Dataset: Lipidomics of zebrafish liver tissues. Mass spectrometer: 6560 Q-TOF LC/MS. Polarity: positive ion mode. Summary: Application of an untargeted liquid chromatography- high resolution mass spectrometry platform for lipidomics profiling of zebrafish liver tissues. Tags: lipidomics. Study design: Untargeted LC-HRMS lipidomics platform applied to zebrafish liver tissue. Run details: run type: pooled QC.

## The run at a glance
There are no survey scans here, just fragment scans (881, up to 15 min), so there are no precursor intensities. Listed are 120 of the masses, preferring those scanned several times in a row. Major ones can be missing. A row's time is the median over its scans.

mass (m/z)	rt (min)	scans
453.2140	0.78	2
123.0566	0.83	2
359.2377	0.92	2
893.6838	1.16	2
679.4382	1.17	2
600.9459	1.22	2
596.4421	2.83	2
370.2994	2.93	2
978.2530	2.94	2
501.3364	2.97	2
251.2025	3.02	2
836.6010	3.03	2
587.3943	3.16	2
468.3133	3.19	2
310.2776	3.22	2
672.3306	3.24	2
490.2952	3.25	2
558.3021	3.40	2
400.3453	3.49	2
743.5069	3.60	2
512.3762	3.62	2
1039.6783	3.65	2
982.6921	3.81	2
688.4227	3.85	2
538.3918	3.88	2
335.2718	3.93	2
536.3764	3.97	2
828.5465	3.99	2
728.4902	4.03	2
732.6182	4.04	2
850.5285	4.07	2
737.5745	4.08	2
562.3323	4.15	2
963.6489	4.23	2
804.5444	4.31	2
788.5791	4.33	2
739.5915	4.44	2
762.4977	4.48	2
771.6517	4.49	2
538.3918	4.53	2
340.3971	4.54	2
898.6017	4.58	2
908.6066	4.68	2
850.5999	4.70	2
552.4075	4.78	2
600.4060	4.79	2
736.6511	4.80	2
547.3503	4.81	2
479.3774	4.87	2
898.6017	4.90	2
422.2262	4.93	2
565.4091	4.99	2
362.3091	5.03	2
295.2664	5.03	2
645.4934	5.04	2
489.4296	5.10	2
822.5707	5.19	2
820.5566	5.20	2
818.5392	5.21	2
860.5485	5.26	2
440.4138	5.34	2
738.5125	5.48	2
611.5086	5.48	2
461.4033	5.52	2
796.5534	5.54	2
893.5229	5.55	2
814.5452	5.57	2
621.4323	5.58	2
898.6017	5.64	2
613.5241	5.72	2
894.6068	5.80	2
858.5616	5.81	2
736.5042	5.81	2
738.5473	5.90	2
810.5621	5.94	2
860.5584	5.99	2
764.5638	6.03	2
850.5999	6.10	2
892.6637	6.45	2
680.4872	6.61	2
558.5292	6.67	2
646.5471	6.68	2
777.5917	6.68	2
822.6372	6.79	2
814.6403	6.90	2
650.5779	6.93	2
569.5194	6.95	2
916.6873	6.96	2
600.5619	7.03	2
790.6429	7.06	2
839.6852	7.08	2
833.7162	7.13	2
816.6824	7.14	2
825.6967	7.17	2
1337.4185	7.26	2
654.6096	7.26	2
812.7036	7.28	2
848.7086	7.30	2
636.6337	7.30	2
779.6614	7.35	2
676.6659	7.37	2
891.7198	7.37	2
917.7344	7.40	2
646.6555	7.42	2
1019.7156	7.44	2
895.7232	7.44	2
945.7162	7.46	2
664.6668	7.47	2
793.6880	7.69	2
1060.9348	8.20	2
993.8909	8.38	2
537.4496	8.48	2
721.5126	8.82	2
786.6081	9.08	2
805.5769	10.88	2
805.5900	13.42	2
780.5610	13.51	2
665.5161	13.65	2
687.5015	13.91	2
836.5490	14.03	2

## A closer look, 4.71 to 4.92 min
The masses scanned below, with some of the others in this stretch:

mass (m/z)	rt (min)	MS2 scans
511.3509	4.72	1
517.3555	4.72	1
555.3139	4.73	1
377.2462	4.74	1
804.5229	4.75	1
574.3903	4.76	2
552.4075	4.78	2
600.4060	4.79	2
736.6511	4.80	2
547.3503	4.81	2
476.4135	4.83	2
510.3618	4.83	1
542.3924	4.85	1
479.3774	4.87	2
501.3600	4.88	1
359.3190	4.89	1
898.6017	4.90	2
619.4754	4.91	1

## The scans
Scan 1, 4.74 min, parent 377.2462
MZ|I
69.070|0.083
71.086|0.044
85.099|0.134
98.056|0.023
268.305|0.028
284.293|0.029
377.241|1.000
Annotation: Fragments with one fitting formula: 71.086 C5H11+, 69.070 C5H9+.

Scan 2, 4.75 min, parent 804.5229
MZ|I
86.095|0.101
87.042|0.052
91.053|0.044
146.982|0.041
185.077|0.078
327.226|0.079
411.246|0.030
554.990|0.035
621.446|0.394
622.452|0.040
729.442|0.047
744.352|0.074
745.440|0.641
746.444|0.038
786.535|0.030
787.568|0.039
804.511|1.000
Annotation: Likely formula C43H76NO9P ([M+Na]+, ion C43H76NNaO9P+). Estimated probability 0.98.
Annotated peaks:
  91.053 C7H7+
  146.982 C2H5NaO4P+
  729.442 C40H67NaO8P+ (C3H9NO lost)
  745.440 C40H67NaO9P+ (C3H9N lost)
  804.511 C43H76NNaO9P+ (precursor)

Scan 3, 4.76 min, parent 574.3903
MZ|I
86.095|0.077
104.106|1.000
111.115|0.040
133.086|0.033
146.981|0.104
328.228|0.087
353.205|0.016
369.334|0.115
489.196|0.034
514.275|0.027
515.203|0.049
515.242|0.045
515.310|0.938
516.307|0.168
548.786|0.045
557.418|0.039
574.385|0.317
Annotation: Likely the lipid LPC 20:0 (C28H58NO7P, [M+Na]+). This scan alone may not settle the call. Estimated probability 0.73.
Annotated peaks:
  104.106 C5H14NO+
  146.981 C2H5NaO4P+
  369.334 C23H45O3+
  515.310 C25H49NaO7P+ (C3H9N lost)
  516.307 C24H48NNaO7P+ (C4H10 lost)
  574.385 C28H58NNaO7P+ (precursor)

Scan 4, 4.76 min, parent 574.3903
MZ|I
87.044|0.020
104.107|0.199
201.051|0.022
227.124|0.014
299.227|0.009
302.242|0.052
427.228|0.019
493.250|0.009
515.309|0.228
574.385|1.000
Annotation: Tentatively the lipid LPC 20:0 (C28H58NO7P, [M+Na]+). Estimated probability 0.57.
Annotated peaks:
  87.044 C4H7O2+
  104.107 C5H14NO+
  227.124 C10H20NaO4+
  515.309 C25H49NaO7P+ (C3H9N lost)
  574.385 C28H58NNaO7P+ (precursor)

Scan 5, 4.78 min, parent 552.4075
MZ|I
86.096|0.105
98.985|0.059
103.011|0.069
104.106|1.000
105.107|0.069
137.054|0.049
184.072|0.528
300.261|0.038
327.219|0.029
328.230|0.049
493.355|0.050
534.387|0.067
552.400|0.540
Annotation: Comes out with scan 3, and the two masses fit one molecule, C28H58NO7P, as [M+Na]+ there and [M+H]+ here. Level 3: LPC 20:0 | C28H58NO7P | [M+H]+.
Annotated peaks:
  86.096 C5H12N+
  98.985 H4O4P+
  104.106 C5H14NO+
  552.400 C28H59NO7P+ (precursor)

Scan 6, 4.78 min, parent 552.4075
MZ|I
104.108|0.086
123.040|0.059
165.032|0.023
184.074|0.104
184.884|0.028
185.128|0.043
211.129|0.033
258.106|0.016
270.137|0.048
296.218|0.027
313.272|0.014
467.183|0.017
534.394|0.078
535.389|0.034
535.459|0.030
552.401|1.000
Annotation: Appears at about the same time as scan 3, and together they fit one molecule, C28H58NO7P, as [M+Na]+ there and [M+H]+ here. LPC 20:0, C28H58NO7P, [M+H]+; lysophosphatidylcholine by its class-specific fragments.
Annotated peaks:
  104.108 C5H14NO+
  165.032 C5H10O4P+
  270.137 C14H23O3P+•
  313.272 C19H37O3+
  534.394 C28H57NO6P+ (H2O lost)
  552.401 C28H59NO7P+ (precursor)

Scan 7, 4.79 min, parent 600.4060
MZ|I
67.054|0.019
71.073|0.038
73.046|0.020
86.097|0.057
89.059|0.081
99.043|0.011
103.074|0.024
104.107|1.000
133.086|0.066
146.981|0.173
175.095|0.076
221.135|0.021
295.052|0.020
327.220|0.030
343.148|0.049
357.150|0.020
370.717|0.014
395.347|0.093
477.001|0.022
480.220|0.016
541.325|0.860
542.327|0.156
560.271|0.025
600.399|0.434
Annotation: Likely formula C30H60NO7P ([M+Na]+, ion C30H60NNaO7P+). Estimated probability 0.94. Class: Glycerophospholipids.
Annotated peaks:
  86.097 C5H12N+
  104.107 C5H14NO+
  146.981 C2H5NaO4P+
  175.095 C8H15O4+
  395.347 C23H48NaO3+
  541.325 C27H51NaO7P+ (C3H9N lost)
  600.399 C30H60NNaO7P+ (precursor)

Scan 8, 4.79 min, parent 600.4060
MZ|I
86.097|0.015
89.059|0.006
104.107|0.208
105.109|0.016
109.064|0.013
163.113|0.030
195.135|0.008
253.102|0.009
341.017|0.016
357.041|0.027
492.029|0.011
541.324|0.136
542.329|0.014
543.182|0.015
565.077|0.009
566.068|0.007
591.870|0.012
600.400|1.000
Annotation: Likely formula C30H60NO7P ([M+Na]+, ion C30H60NNaO7P+). Estimated probability 0.92. Class: Glycerophospholipids.
Annotated peaks:
  86.097 C5H12N+
  104.107 C5H14NO+
  109.064 C7H9O+
  195.135 C10H20NaO2+
  541.324 C27H51NaO7P+ (C3H9N lost)
  600.400 C30H60NNaO7P+ (precursor)

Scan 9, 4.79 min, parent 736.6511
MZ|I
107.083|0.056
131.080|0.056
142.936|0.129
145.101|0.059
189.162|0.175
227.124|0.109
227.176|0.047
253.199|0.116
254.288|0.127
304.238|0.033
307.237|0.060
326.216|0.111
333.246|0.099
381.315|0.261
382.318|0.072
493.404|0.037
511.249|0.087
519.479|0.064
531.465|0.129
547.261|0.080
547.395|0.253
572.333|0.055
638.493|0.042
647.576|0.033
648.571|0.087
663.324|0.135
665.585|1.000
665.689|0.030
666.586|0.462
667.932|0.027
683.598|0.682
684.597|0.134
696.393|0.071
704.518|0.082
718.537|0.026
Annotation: Ion formula probably C45H86NO6+. Estimated probability 0.81.
Annotated peaks:
  145.101 C11H13+
  381.315 C27H41O+
  519.479 C34H63O3+
  648.571 C44H74NO2+
  665.585 C45H77O3+
  666.586 C44H76NO3+
  683.598 C45H79O4+ (2 H2O + NH3 lost)

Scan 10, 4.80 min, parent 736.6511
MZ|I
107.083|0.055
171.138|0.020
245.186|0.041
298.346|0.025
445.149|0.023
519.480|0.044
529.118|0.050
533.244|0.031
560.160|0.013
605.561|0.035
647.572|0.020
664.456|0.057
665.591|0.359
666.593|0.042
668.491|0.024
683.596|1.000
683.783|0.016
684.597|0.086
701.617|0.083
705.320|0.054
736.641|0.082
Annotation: Ion formula probably C45H86NO6+. Estimated probability 0.79.
Annotated peaks:
  519.480 C34H63O3+
  683.596 C45H79O4+ (2 H2O + NH3 lost)
  736.641 C45H86NO6+ (precursor)

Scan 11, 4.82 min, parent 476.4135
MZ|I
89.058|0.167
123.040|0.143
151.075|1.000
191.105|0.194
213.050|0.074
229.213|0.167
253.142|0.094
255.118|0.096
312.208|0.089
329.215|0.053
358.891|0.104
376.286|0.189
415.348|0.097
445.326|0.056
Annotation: Ion formula probably C30H54NO3+. Estimated probability 0.84.
Annotated peaks:
  151.075 C9H11O2+
  191.105 C12H15O2+
  376.286 C23H38NO3+ (C7H16 lost)
Ranked candidates:
  CC(=O)Oc1cc2c(c(C)c1C)OC(C)(CCCC(C)CCCC(C)CCCC(C)C)CC2 as [M+NH4]+ 0.15
  CCCCCCCCCCCCCCCCCCCCC(=O)NCCc1ccc(O)c(OC)c1 as [M+H]+ (in silico) 0.13
  CCCC(=O)Oc1ccc2c(c1)CCC(C)(CCCC(C)CCCC(C)CCCC(C)C)O2 as [M+NH4]+ 0.05
  CC(=O)Oc1cc(C)c2c(c1C)CCC(C)(CCCC(C)CCCC(C)CCCC(C)C)O2 as [M+NH4]+ 0.03
  none of these 0.64

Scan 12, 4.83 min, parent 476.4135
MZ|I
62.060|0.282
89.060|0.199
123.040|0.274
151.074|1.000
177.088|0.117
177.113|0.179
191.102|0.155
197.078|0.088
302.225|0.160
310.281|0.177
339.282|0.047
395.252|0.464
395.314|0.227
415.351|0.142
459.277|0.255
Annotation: Likely formula C30H53NO3 ([M+H]+, ion C30H54NO3+). Much of the strong signal is not assigned to this ion.

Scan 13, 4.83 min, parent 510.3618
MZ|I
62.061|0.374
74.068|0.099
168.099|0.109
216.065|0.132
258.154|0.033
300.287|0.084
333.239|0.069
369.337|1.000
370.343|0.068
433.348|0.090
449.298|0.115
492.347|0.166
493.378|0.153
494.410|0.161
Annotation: Fragments are those of a lysophosphatidylethanolamine. Mass fits LPE 20:0, C25H52NO7P, as [M+H]+.
Annotated peaks:
  369.337 C23H45O3+ (C2H8NO4P lost)
  492.347 C25H51NO6P+ (H2O lost)

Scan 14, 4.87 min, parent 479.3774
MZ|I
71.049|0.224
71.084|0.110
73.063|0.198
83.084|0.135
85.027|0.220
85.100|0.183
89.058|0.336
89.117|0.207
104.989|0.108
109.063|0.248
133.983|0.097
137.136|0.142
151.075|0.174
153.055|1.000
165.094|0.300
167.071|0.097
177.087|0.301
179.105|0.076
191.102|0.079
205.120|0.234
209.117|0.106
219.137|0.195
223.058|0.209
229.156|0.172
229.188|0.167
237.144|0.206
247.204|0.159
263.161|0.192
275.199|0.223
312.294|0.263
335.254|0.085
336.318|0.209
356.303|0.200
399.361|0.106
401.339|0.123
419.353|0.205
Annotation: Ion formula probably C29H51O5+. This scan alone may not settle the call.

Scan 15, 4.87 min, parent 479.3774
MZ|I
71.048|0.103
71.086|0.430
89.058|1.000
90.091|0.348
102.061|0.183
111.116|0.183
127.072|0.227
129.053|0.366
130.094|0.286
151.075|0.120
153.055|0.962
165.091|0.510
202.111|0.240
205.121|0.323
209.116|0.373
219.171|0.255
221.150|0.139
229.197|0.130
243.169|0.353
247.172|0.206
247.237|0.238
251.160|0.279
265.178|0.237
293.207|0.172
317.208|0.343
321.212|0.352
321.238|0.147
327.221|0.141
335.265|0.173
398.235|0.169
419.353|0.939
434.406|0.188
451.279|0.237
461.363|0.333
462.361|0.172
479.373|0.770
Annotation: Composition C29H51O5+; not identified further.

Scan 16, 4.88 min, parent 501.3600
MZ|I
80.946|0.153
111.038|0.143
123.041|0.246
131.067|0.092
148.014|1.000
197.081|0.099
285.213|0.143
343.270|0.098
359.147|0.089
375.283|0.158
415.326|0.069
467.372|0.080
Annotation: Ion formula probably C29H50NaO5+. This ion alone may not settle the call. Estimated probability 0.89.
Annotated peaks:
  123.041 C5H8NaO2+
  148.014 C6H5NaO3+•
  197.081 C10H13O4+

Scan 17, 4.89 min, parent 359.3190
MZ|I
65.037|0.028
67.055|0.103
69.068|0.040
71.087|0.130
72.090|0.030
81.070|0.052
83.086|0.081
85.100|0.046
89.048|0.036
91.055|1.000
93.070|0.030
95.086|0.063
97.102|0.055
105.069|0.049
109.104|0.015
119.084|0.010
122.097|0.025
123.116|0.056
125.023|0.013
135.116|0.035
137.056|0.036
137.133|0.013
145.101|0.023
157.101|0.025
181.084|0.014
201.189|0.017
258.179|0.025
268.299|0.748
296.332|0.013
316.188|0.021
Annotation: Tentatively the lipid MG 18:0 (C21H42O4, [M+H]+). Estimated probability 0.56.
Annotated peaks:
  67.055 C5H7+
  81.070 C6H9+
  83.086 C6H11+
  85.100 C6H13+
  91.055 C7H7+
  95.086 C7H11+
  97.102 C7H13+
  105.069 C8H9+
  123.116 C9H15+

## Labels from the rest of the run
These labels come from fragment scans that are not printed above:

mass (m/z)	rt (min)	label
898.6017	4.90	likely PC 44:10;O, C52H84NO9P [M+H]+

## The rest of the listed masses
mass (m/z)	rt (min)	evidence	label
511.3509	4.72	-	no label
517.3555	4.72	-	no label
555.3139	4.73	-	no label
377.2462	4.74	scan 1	no label
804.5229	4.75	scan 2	probably C43H76NO9P [M+Na]+
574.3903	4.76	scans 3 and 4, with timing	probably [M+Na]+ of the molecule that gives 552.4075 (LPC 20:0)
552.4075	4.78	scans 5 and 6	LPC 20:0, C28H58NO7P [M+H]+
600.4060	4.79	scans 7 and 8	probably C30H60NO7P [M+Na]+
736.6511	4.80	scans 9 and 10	tentatively C45H86NO6+
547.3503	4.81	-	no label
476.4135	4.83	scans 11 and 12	probably C30H53NO3 [M+H]+ (the spectrum may be mixed)
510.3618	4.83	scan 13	LPE 20:0, C25H52NO7P [M+H]+
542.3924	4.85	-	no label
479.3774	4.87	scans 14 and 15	tentatively C29H51O5+
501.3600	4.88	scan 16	tentatively C29H50NaO5+
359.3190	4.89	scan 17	tentatively MG 18:0, C21H42O4 [M+H]+
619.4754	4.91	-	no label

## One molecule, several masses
- At 4.78 min, 2 masses probably come from one molecule, LPC 20:0 (C28H58NO7P): 552.4075 [M+H]+ and 574.3903 [M+Na]+.